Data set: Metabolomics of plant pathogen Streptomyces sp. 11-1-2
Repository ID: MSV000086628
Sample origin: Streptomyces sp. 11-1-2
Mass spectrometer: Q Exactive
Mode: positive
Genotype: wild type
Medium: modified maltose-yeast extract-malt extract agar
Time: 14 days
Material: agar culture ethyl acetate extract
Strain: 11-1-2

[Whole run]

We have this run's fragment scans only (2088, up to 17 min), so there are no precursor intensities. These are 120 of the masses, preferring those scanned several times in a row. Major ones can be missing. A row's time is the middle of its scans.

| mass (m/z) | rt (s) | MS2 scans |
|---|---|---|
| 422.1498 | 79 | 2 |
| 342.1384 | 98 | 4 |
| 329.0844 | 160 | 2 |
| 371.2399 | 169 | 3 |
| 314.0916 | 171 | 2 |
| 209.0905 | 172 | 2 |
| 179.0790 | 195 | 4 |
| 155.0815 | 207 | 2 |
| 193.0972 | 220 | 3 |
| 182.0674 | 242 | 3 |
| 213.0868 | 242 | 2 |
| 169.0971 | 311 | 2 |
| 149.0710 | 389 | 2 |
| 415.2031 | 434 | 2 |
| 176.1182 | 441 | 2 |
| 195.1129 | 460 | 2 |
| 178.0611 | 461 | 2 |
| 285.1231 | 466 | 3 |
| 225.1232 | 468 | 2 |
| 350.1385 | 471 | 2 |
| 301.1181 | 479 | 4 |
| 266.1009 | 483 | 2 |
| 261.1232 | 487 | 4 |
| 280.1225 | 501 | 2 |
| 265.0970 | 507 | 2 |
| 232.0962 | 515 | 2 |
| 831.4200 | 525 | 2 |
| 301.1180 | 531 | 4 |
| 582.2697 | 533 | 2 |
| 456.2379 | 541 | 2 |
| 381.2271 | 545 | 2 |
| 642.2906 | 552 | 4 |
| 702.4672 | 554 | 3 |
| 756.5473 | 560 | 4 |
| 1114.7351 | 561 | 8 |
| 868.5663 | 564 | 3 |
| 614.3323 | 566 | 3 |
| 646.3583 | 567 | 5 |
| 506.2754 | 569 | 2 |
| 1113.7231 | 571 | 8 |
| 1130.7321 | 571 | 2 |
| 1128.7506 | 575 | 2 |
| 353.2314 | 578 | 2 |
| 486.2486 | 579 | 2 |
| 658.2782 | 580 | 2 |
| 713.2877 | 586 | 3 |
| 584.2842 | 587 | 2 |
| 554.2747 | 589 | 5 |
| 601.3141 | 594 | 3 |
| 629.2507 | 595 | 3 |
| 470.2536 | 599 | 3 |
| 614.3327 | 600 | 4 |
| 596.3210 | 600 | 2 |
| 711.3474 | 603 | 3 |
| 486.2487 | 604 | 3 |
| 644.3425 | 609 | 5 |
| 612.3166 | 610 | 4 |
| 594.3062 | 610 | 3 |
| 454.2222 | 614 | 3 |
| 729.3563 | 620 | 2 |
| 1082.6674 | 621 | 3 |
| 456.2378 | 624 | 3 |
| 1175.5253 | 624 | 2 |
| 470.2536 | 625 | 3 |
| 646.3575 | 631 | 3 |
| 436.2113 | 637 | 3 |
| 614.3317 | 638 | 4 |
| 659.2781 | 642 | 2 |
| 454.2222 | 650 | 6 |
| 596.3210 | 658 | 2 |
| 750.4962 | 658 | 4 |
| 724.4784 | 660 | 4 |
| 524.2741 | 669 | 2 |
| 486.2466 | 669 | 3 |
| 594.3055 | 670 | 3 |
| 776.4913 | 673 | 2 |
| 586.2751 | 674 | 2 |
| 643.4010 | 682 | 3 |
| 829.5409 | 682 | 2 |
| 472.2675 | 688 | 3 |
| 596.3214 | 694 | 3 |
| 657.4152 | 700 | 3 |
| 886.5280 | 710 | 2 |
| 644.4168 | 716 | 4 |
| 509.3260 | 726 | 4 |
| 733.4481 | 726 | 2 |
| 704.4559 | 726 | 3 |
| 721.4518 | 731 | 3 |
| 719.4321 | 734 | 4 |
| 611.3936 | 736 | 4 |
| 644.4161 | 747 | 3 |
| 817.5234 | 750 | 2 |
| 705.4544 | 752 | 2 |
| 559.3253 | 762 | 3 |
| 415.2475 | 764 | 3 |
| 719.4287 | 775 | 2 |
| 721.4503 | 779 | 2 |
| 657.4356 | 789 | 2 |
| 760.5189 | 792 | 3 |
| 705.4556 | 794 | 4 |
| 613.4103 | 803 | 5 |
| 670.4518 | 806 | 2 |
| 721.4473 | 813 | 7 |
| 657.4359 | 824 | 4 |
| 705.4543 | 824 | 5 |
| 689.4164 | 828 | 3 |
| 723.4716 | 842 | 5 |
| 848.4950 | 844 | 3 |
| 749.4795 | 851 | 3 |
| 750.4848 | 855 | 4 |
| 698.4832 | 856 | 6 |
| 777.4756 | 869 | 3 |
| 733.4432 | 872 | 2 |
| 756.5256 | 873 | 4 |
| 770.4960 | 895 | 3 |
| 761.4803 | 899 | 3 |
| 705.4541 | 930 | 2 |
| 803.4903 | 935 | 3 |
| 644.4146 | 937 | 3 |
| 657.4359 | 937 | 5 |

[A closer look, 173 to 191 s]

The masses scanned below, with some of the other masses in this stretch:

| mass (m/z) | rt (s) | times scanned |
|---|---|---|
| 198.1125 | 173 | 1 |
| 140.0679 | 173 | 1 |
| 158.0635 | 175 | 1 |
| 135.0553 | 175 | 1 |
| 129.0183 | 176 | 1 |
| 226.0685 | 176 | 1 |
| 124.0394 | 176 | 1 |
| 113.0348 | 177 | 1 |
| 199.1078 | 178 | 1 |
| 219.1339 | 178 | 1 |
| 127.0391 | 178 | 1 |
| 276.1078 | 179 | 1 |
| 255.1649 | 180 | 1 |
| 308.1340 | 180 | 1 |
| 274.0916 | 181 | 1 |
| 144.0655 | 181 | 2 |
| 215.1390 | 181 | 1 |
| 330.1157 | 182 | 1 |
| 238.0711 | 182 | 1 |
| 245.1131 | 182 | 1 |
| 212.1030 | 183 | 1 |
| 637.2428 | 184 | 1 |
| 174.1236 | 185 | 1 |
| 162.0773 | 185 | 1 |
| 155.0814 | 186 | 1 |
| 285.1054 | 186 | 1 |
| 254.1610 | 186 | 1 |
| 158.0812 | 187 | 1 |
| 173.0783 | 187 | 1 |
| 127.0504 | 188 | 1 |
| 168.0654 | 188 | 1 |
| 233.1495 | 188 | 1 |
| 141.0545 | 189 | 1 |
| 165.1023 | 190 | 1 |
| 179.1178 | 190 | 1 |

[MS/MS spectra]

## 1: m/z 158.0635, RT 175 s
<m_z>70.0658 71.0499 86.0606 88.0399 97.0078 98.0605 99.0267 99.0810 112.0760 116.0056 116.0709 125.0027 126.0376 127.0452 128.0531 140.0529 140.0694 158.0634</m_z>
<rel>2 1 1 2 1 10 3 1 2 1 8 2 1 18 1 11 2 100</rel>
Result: Ion formula C7H12NOS+; adduct and structure open. (p = 1.00). Class: Azoles.
Fragment ions: 158.0634 precursor; 140.0529 C7H10NS+ (H2O lost); 128.0531 C6H10NS+ (CH2O lost); 126.0376 C6H8NS+ (CH4O lost); 112.0760 C6H10NO+ (CH2S lost); 99.0810 C6H11O+ (CHNS lost); 99.0267 C5H7S+ (C2H5NO lost); 98.0605 C5H8NO+ (C2H4S lost); 86.0606 C4H8NO+ (C3H4S lost); 71.0499 C4H7O+ (C3H5NS lost); 70.0658 C4H8N+ (C3H4OS lost)

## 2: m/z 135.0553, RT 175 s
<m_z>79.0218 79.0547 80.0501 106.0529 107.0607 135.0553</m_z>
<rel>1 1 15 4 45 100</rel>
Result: Ion C7H7N2O+, likely [M+H]+ of C7H6N2O; structure open. (p = 0.78).
Fragment ions: 135.0553 precursor; 107.0607 C6H7N2+ (CO lost); 80.0501 C5H6N+ (C2HNO lost)

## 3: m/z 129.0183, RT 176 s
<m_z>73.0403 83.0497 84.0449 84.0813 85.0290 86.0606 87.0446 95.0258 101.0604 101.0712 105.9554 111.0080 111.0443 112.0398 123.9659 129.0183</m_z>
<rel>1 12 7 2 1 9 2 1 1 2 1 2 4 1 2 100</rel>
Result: Neutral losses: H2O to 111.0080. Low-mass fragments fit 111.0080 C5H3O3+.

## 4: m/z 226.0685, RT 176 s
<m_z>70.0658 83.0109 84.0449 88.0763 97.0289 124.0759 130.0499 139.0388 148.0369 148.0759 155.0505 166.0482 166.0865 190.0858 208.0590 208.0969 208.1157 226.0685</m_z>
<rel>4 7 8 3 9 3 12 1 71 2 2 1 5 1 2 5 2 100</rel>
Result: Ion formula probably C8H13NNaO5+. (p = 0.65).
Fragment ions: 226.0685 precursor; 148.0369 C6H7NNaO2+ (C2H6O3 lost); 130.0499 C5H8NO3+ (C3H5NaO2 lost); 97.0289 C5H5O2+; 84.0449 C4H6NO+; 83.0109 C2H4NaO2+; 70.0658 C4H8N+

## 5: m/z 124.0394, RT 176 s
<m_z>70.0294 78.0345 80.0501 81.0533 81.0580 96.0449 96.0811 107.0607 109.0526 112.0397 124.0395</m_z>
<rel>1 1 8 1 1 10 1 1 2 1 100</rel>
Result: Ion formula C6H6NO2+; adduct and structure open. (p = 1.00). Class: Pyridines and derivatives.
Fragment ions: 124.0395 precursor; 96.0449 C5H6NO+ (CO lost); 80.0501 C5H6N+ (CO2 lost); 78.0345 C5H4N+ (CH2O2 lost); 70.0294 C3H4NO+ (C3H2O lost)

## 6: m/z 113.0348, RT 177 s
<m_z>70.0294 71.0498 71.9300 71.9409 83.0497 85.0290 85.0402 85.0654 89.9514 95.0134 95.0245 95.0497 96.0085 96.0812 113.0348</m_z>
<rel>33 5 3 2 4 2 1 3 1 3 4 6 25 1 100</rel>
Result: Ion C4H5N2O2+, likely [M+H]+ of C4H4N2O2; structure open. (p = 0.97). Class: Diazines.
Candidates for C4H4N2O2 [M+H]+, with the chance of each: Uracil, O=c1cc[nH]c(=O)[nH]1: 38%; other: 62%
Fragment ions: 113.0348 precursor; 96.0085 C4H2NO2+ (NH3 lost); 95.0245 C4H3N2O+ (H2O lost); 70.0294 C3H4NO+ (HNCO lost)

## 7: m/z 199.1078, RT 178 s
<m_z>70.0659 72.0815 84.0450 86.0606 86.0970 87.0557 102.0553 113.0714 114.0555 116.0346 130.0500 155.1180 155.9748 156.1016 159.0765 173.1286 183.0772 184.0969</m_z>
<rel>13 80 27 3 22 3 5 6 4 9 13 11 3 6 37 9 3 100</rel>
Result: Ion formula C9H15N2O3+; adduct and structure open. (p = 0.99).
Fragment ions: 159.0765 C6H11N2O3+ (C3H4 lost); 156.1016 C8H14NO2+ (HNCO lost); 155.1180 C8H15N2O+ (CO2 lost); 130.0500 C5H8NO3+ (C4H7N lost); 116.0346 C4H6NO3+ (C5H9N lost); 114.0555 C5H8NO2+ (C4H7NO lost); 113.0714 C5H9N2O+ (C4H6O2 lost); 102.0553 C4H8NO2+ (C5H7NO lost); 86.0970 C5H12N+; 84.0450 C4H6NO+; 72.0815 C4H10N+; 70.0659 C4H8N+

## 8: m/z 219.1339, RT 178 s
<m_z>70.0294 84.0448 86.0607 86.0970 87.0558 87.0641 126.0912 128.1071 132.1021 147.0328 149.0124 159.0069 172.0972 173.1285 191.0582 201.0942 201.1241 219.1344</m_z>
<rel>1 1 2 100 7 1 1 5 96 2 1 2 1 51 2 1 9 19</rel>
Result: Ion C9H19N2O4+, likely [M+H]+ of C9H18N2O4; structure open. (p = 0.96). Class: Carboxylic acids and derivatives.
Fragment ions: 219.1344 precursor; 201.1241 C9H17N2O3+ (H2O lost); 173.1285 C8H17N2O2+ (CH2O2 lost); 132.1021 C6H14NO2+ (C3H5NO2 lost); 128.1071 C7H14NO+ (C2H5NO3 lost); 87.0558 C3H7N2O+; 86.0970 C5H12N+

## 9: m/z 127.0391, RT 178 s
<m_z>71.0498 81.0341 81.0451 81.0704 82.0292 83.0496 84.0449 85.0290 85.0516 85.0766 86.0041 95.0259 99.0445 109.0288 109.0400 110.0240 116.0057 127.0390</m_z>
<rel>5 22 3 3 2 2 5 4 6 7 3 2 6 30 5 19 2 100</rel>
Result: Ion formula C6H7O3+; adduct and structure open. (p = 0.98). Class: Phenols. A better scan would help confirm this.
Fragment ions: 127.0390 precursor; 109.0288 C6H5O2+ (H2O lost); 99.0445 C5H7O2+ (CO lost); 85.0290 C4H5O2+ (C2H2O lost); 83.0496 C5H7O+ (CO2 lost); 81.0341 C5H5O+ (CH2O2 lost); 71.0498 C4H7O+ (C2O2 lost)

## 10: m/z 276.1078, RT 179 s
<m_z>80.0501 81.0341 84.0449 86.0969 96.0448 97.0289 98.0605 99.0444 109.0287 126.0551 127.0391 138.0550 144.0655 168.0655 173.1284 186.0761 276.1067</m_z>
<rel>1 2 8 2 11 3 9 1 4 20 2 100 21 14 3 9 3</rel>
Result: Ion formula C11H18NO7+; adduct and structure open. (p = 1.00). Class: Organooxygen compounds.
Fragment ions: 276.1067 precursor; 186.0761 C8H12NO4+ (C3H6O3 lost); 168.0655 C8H10NO3+; 144.0655 C6H10NO3+; 138.0550 C7H8NO2+; 126.0551 C6H8NO2+; 98.0605 C5H8NO+; 96.0448 C5H6NO+; 84.0449 C4H6NO+

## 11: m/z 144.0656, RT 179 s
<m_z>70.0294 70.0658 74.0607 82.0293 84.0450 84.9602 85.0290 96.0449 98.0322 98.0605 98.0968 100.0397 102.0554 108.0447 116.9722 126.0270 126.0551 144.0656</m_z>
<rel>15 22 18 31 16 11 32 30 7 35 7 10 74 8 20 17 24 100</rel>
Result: Ion formula C6H10NO3+; adduct and structure open. (p = 0.99).
Fragment ions: 144.0656 precursor; 126.0551 C6H8NO2+ (H2O lost); 108.0447 C6H6NO+ (2 H2O lost); 102.0554 C4H8NO2+ (C2H2O lost); 100.0397 C4H6NO2+ (C2H4O lost); 98.0605 C5H8NO+ (CH2O2 lost); 96.0449 C5H6NO+ (CH4O2 lost); 85.0290 C4H5O2+ (C2H5NO lost); 84.0450 C4H6NO+ (C2H4O2 lost); 82.0293 C4H4NO+ (C2H6O2 lost); 74.0607 C3H8NO+ (C3H2O2 lost); 70.0658 C4H8N+ (C2H2O3 lost); 70.0294 C3H4NO+ (C3H6O2 lost)

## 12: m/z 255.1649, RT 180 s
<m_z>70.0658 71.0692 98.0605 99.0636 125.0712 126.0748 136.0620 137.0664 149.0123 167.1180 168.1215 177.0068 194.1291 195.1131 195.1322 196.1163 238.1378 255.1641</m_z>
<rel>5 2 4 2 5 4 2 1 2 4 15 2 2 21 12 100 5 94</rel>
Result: Low-mass fragments fit 70.0658 C4H8N+.

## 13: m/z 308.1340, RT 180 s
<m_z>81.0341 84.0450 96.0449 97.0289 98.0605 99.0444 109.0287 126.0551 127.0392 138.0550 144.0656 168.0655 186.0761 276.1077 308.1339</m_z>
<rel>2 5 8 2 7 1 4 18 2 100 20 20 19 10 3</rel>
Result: Tentatively COC1OC(CO)C(O)C(OC(C)C(=O)O)C1NC(C)=O or a related isomer (C12H21NO8, [M+H]+). (p = 0.52). Class: Organooxygen compounds.
Candidates for C12H21NO8 [M+H]+, with the chance of each: COC1OC(CO)C(O)C(OC(C)C(=O)O)C1NC(C)=O: 44%; other: 56%
Fragment ions: 308.1339 precursor; 276.1077 C11H18NO7+ (CH4O lost); 186.0761 C8H12NO4+; 168.0655 C8H10NO3+; 144.0656 C6H10NO3+; 138.0550 C7H8NO2+; 126.0551 C6H8NO2+; 98.0605 C5H8NO+; 96.0449 C5H6NO+; 84.0450 C4H6NO+

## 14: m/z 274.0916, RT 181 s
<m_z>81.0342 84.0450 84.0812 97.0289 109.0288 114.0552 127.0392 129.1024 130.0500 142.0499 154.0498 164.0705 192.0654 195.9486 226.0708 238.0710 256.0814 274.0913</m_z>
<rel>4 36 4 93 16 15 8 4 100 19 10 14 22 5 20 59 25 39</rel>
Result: Ion formula C11H16NO7+; adduct and structure open. (p = 0.99). Class: Carboxylic acids and derivatives.
Candidates for C11H17NO8 [M+H-H2O]+, with the chance of each: N-Fructosyl pyroglutamate, O=C(O)C1CCC(=O)N1CC1(O)OC(CO)C(O)C1O: 12%; O=C(O)C1CCC(=O)N1CC1(O)OCC(O)C(O)C1O: 7%; O=C(CN1C(=O)CCC1C(=O)O)C(O)C(O)C(O)CO: 4%; other: 77%
Fragment ions: 274.0913 precursor; 256.0814 C11H14NO6+ (H2O lost); 238.0710 C11H12NO5+ (2 H2O lost); 226.0708 C10H12NO5+ (CH4O2 lost); 192.0654 C10H10NO3+; 164.0705 C9H10NO2+; 154.0498 C7H8NO3+; 142.0499 C6H8NO3+; 130.0500 C5H8NO3+; 127.0392 C6H7O3+; 114.0552 C5H8NO2+; 109.0288 C6H5O2+; 97.0289 C5H5O2+; 84.0812 C5H10N+; 84.0450 C4H6NO+; 81.0342 C5H5O+

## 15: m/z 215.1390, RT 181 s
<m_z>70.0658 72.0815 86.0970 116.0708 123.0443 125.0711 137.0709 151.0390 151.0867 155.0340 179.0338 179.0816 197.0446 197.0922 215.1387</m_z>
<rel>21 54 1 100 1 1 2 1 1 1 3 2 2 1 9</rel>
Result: Level 2: Valylproline | C10H18N2O3 | [M+H]+ | CC(C)C(N)C(=O)N1CCCC1C(=O)O. (Carboxylic acids and derivatives).
Fragment ions: 215.1387 precursor; 125.0711 C6H9N2O+ (C4H10O2 lost); 116.0708 C5H10NO2+ (piece *N1CCCC1C(=O)O); 86.0970 C5H12N+; 72.0815 C4H10N+ valine immonium; 70.0658 C4H8N+ pyrrolinium (proline/pyrrolidine immonium)

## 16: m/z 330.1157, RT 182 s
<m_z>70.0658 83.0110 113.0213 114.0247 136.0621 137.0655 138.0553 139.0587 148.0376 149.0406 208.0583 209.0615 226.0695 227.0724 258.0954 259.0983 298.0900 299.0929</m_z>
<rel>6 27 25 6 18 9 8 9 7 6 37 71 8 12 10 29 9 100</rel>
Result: Appears at about the same time as scan 13, and the two masses fit one molecule, C12H21NO8, as [M+H]+ there and [M+Na]+ here. That would make the ion C12H21NNaO8+.

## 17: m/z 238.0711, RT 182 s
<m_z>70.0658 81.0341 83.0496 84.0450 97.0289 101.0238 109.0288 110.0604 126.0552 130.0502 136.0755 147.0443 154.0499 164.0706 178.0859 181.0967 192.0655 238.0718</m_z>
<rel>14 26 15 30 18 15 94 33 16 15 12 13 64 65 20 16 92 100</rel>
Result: Ion formula C11H12NO5+; adduct and structure open. (p = 1.00). Class: Carboxylic acids and derivatives.
Fragment ions: 238.0718 precursor; 192.0655 C10H10NO3+ (CH2O2 lost); 164.0706 C9H10NO2+ (C2H2O3 lost); 154.0499 C7H8NO3+ (C4H4O2 lost); 147.0443 C9H7O2+ (C2H5NO3 lost); 136.0755 C8H10NO+; 130.0502 C5H8NO3+; 126.0552 C6H8NO2+; 110.0604 C6H8NO+; 109.0288 C6H5O2+; 101.0238 C4H5O3+; 97.0289 C5H5O2+; 84.0450 C4H6NO+; 83.0496 C5H7O+; 81.0341 C5H5O+; 70.0658 C4H8N+

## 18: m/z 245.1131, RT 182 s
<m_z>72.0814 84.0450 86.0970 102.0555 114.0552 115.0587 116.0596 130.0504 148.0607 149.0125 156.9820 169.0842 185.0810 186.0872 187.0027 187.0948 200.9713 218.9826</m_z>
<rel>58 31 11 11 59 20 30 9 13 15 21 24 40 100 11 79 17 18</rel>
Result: Ion formula C10H17N2O5+; adduct and structure open. A better scan would help confirm this.

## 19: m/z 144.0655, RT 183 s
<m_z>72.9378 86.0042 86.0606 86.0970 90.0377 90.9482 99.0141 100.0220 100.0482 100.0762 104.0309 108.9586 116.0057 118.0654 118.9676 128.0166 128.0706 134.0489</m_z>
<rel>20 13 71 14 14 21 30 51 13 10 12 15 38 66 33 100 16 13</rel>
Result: Ion formula probably C6H10NO3+. Much of the strong signal is not assigned to this ion.

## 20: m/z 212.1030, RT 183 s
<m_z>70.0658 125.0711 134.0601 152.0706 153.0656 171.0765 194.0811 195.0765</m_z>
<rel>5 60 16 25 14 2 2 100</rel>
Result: Ion C9H14N3O3+, likely [M+H]+ of C9H13N3O3; structure open. (p = 0.90).
Candidates for C9H13N3O3 [M+H]+, with the chance of each: NC(=O)CC1NC(=O)C2CCCN2C1=O (in silico): 11%; other: 89%
Fragment ions: 195.0765 C9H11N2O3+ (NH3 lost); 153.0656 C7H9N2O2+ (C2H5NO lost); 152.0706 C8H10NO2+ (CH4N2O lost); 134.0601 C8H8NO+ (CH6N2O2 lost); 125.0711 C6H9N2O+ (C3H5NO2 lost); 70.0658 C4H8N+

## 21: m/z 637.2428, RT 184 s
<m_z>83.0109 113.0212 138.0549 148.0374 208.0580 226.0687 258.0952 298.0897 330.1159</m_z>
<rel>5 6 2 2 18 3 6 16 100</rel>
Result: Appears at about the same time as scan 13, and together they fit one molecule, C12H21NO8, as [M+H]+ there and [2M+Na]+ here. The ion is then C24H42N2NaO16+.
Fragment ions: 330.1159 C12H21NNaO8+; 298.0897 C11H17NNaO7+; 258.0952 C9H17NNaO6+; 208.0580 C8H11NNaO4+; 113.0212 C3H6NaO3+; 83.0109 C2H4NaO2+

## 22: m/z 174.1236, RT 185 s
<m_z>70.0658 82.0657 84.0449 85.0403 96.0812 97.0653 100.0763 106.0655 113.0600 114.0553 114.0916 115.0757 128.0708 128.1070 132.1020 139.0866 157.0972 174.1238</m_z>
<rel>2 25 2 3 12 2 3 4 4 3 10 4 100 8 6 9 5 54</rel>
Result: Ion C7H16N3O2+, likely [M+H]+ of C7H15N3O2; structure open. (p = 0.75).
Fragment ions: 174.1238 precursor; 157.0972 C7H13N2O2+ (NH3 lost); 139.0866 C7H11N2O+ (H2O + NH3 lost); 132.1020 C6H14NO2+ (CH2N2 lost); 128.0708 C6H10NO2+ (CH6N2 lost); 114.0916 C6H12NO+ (CH4N2O lost); 113.0600 C6H9O2+ (CH7N3 lost); 96.0812 C6H10N+ (CH6N2O2 lost); 82.0657 C5H8N+ (C2H8N2O2 lost)

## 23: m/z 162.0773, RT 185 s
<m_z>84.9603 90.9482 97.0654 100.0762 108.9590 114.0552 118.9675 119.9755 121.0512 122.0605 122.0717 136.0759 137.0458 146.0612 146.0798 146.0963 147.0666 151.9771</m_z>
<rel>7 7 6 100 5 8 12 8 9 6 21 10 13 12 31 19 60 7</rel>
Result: Low-mass fragments fit 147.0666 C7H7N4+, 122.0605 C7H8NO+, 121.0512 C5H5N4+, 114.0552 C5H8NO2+, 100.0762 C5H10NO+, 97.0654 C6H9O+.

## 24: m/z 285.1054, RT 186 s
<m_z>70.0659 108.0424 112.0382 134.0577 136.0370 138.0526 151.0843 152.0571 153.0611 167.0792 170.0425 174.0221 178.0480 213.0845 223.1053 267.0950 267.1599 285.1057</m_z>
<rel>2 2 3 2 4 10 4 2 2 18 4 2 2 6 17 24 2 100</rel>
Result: Ion C10H18N2NaO6+, likely [M+Na]+ of C10H18N2O6; structure open. (p = 0.89). Class: Carboxylic acids and derivatives.
Fragment ions: 285.1057 precursor; 267.0950 C10H16N2NaO5+ (H2O lost); 223.1053 C9H16N2NaO3+ (CH2O3 lost); 213.0845 C7H14N2NaO4+ (C3H4O2 lost); 178.0480 C7H9NNaO3+; 170.0425 C5H9NNaO4+; 167.0792 C6H12N2NaO2+; 151.0843 C6H12N2NaO+; 138.0526 C5H9NNaO2+; 136.0370 C5H7NNaO2+; 134.0577 C6H9NNaO+; 108.0424 C4H7NNaO+; 70.0659 C4H8N+

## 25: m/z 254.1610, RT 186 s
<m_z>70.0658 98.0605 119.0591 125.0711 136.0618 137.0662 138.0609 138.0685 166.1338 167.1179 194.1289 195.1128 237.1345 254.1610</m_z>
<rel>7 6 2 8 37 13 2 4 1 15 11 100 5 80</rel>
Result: Tentatively Verpacamide A, NC(N)=NCCCC1NC(=O)C2CCCN2C1=O or a related isomer (C11H19N5O2, [M+H]+). (p = 0.64). Class: Carboxylic acids and derivatives.
Fragment ions: 254.1610 precursor; 237.1345 C11H17N4O2+ (NH3 lost); 195.1128 C10H15N2O2+ (CH5N3 lost); 194.1289 C10H16N3O+ (CH4N2O lost); 167.1179 C9H15N2O+ (C2H5N3O lost); 136.0618 C5H6N5+; 125.0711 C6H9N2O+; 98.0605 C5H8NO+; 70.0658 C4H8N+

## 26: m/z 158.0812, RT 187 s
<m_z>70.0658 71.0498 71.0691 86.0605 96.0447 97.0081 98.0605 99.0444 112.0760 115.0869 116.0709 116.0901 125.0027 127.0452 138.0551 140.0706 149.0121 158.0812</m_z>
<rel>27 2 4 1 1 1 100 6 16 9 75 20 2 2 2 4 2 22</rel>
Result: Ion formula C7H12NO3+; adduct and structure open. (p = 1.00).
Fragment ions: 158.0812 precursor; 116.0709 C5H10NO2+ (C2H2O lost); 112.0760 C6H10NO+ (CH2O2 lost); 99.0444 C5H7O2+ (C2H5NO lost); 98.0605 C5H8NO+ (C2H4O2 lost); 70.0658 C4H8N+ (C3H4O3 lost)

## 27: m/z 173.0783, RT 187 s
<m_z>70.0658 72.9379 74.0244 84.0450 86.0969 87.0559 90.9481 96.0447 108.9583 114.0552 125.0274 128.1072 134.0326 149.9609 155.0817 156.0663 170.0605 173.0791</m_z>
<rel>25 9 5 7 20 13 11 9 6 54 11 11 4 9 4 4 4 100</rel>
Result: Low-mass fragments fit 114.0552 C5H8NO2+, 96.0447 C5H6NO+.

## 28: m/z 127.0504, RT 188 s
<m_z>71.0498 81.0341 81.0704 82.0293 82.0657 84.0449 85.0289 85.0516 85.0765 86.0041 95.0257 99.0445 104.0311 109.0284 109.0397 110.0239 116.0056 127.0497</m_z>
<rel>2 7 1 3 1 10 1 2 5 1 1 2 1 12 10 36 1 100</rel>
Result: [M+H]+ of C5H6N2O2, probably Thymine, Cc1cnc(O)nc1O. (p = 0.87). Class: Diazines.
Candidates for C5H6N2O2 [M+H]+, with the chance of each: Thymine, Cc1cnc(O)nc1O: 87%; other: 13%
Fragment ions: 127.0497 precursor; 110.0239 C5H4NO2+ (NH3 lost); 109.0397 C5H5N2O+ (H2O lost); 84.0449 C4H6NO+ (HNCO lost); 82.0293 C4H4NO+ (CH3NO lost); 71.0498 C4H7O+ (CN2O lost)

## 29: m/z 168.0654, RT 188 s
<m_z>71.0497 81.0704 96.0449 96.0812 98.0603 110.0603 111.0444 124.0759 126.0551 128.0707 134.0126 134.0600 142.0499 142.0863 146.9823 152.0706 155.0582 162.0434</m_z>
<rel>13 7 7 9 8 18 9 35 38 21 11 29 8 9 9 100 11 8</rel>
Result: Ion formula C8H10NO3+; adduct and structure open.

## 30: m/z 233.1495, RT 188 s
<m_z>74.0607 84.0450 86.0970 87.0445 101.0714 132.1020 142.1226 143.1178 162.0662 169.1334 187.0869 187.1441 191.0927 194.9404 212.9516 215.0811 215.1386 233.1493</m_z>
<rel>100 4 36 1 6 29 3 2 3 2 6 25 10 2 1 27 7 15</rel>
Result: Ion C10H21N2O4+, likely [M+H]+ of C10H20N2O4; structure open. (p = 0.96). Class: Carboxylic acids and derivatives.
Fragment ions: 233.1493 precursor; 215.1386 C10H19N2O3+ (H2O lost); 187.1441 C9H19N2O2+ (CH2O2 lost); 132.1020 C6H14NO2+; 101.0714 C4H9N2O+; 86.0970 C5H12N+; 74.0607 C3H8NO+

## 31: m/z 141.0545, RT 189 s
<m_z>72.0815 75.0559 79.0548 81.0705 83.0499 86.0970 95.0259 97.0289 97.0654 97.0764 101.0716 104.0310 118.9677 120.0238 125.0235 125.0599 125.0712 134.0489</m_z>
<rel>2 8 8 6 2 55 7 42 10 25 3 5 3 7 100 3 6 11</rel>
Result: Neutral losses: CO2 to 97.0654. Low-mass fragments fit 125.0235 C6H5O3+, 97.0654 C6H9O+, 97.0289 C5H5O2+, 81.0705 C6H9+, 79.0548 C6H7+, 75.0559 C2H7N2O+.

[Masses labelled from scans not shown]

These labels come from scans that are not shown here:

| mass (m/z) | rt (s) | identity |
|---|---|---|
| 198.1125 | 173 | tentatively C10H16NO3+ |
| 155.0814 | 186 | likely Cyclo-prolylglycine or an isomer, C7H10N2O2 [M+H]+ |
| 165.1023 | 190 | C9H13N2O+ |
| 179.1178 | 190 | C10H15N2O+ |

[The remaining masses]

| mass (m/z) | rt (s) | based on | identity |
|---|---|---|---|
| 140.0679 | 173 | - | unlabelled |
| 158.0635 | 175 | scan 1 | C7H12NOS+ |
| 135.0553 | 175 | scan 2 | probably C7H6N2O [M+H]+ |
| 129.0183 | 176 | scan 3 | unlabelled |
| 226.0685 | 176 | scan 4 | tentatively C8H13NNaO5+ |
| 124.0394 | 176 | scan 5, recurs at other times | C6H6NO2+ (perhaps background, or a peak's tail) |
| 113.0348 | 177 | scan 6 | probably C4H4N2O2 [M+H]+ |
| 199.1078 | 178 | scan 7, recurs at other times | C9H15N2O3+ (perhaps background, or a peak's tail) |
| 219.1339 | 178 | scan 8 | probably C9H18N2O4 [M+H]+ |
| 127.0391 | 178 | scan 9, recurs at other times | probably C6H7O3+ (perhaps background, or a peak's tail) |
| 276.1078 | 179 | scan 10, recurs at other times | C11H18NO7+ (perhaps background, or a peak's tail) |
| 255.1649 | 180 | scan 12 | unlabelled |
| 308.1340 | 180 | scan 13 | tentatively COC1OC(CO)C(O)C(OC(C)C(=O)O)C1NC(C)=O or an isomer, C12H21NO8 [M+H]+ |
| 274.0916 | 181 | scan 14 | C11H16NO7+ |
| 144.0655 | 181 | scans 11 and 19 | C6H10NO3+ |
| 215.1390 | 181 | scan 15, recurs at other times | putatively Valylproline, C10H18N2O3 [M+H]+ (perhaps background, or a peak's tail) |
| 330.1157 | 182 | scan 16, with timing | probably [M+Na]+ of the molecule that gives 308.1340 (tentatively COC1OC(CO)C(O)C(OC(C)C(=O)O)C1NC(C)=O or an isomer) |
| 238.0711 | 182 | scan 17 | C11H12NO5+ |
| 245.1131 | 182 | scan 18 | probably C10H17N2O5+ |
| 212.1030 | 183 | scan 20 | probably C9H13N3O3 [M+H]+ |
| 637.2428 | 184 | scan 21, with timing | probably [2M+Na]+ of the molecule that gives 308.1340 (tentatively COC1OC(CO)C(O)C(OC(C)C(=O)O)C1NC(C)=O or an isomer) |
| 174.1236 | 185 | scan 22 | probably C7H15N3O2 [M+H]+ |
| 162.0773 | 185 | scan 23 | unlabelled |
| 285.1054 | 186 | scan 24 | probably C10H18N2O6 [M+Na]+ |
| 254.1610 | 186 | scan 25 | tentatively Verpacamide A or an isomer, C11H19N5O2 [M+H]+ |
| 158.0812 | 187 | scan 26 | C7H12NO3+ |
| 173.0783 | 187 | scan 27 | unlabelled |
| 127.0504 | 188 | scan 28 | likely Thymine, C5H6N2O2 [M+H]+ |
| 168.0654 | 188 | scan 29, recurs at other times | probably C8H10NO3+ (perhaps background, or a peak's tail) |
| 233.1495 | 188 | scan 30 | probably C10H20N2O4 [M+H]+ |
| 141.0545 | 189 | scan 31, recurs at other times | unlabelled (perhaps background, or a peak's tail) |

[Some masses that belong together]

- At 180 s, 3 masses probably come from one molecule, tentatively COC1OC(CO)C(O)C(OC(C)C(=O)O)C1NC(C)=O or an isomer (C12H21NO8): 308.1340 [M+H]+, 330.1157 [M+Na]+ and 637.2428 [2M+Na]+.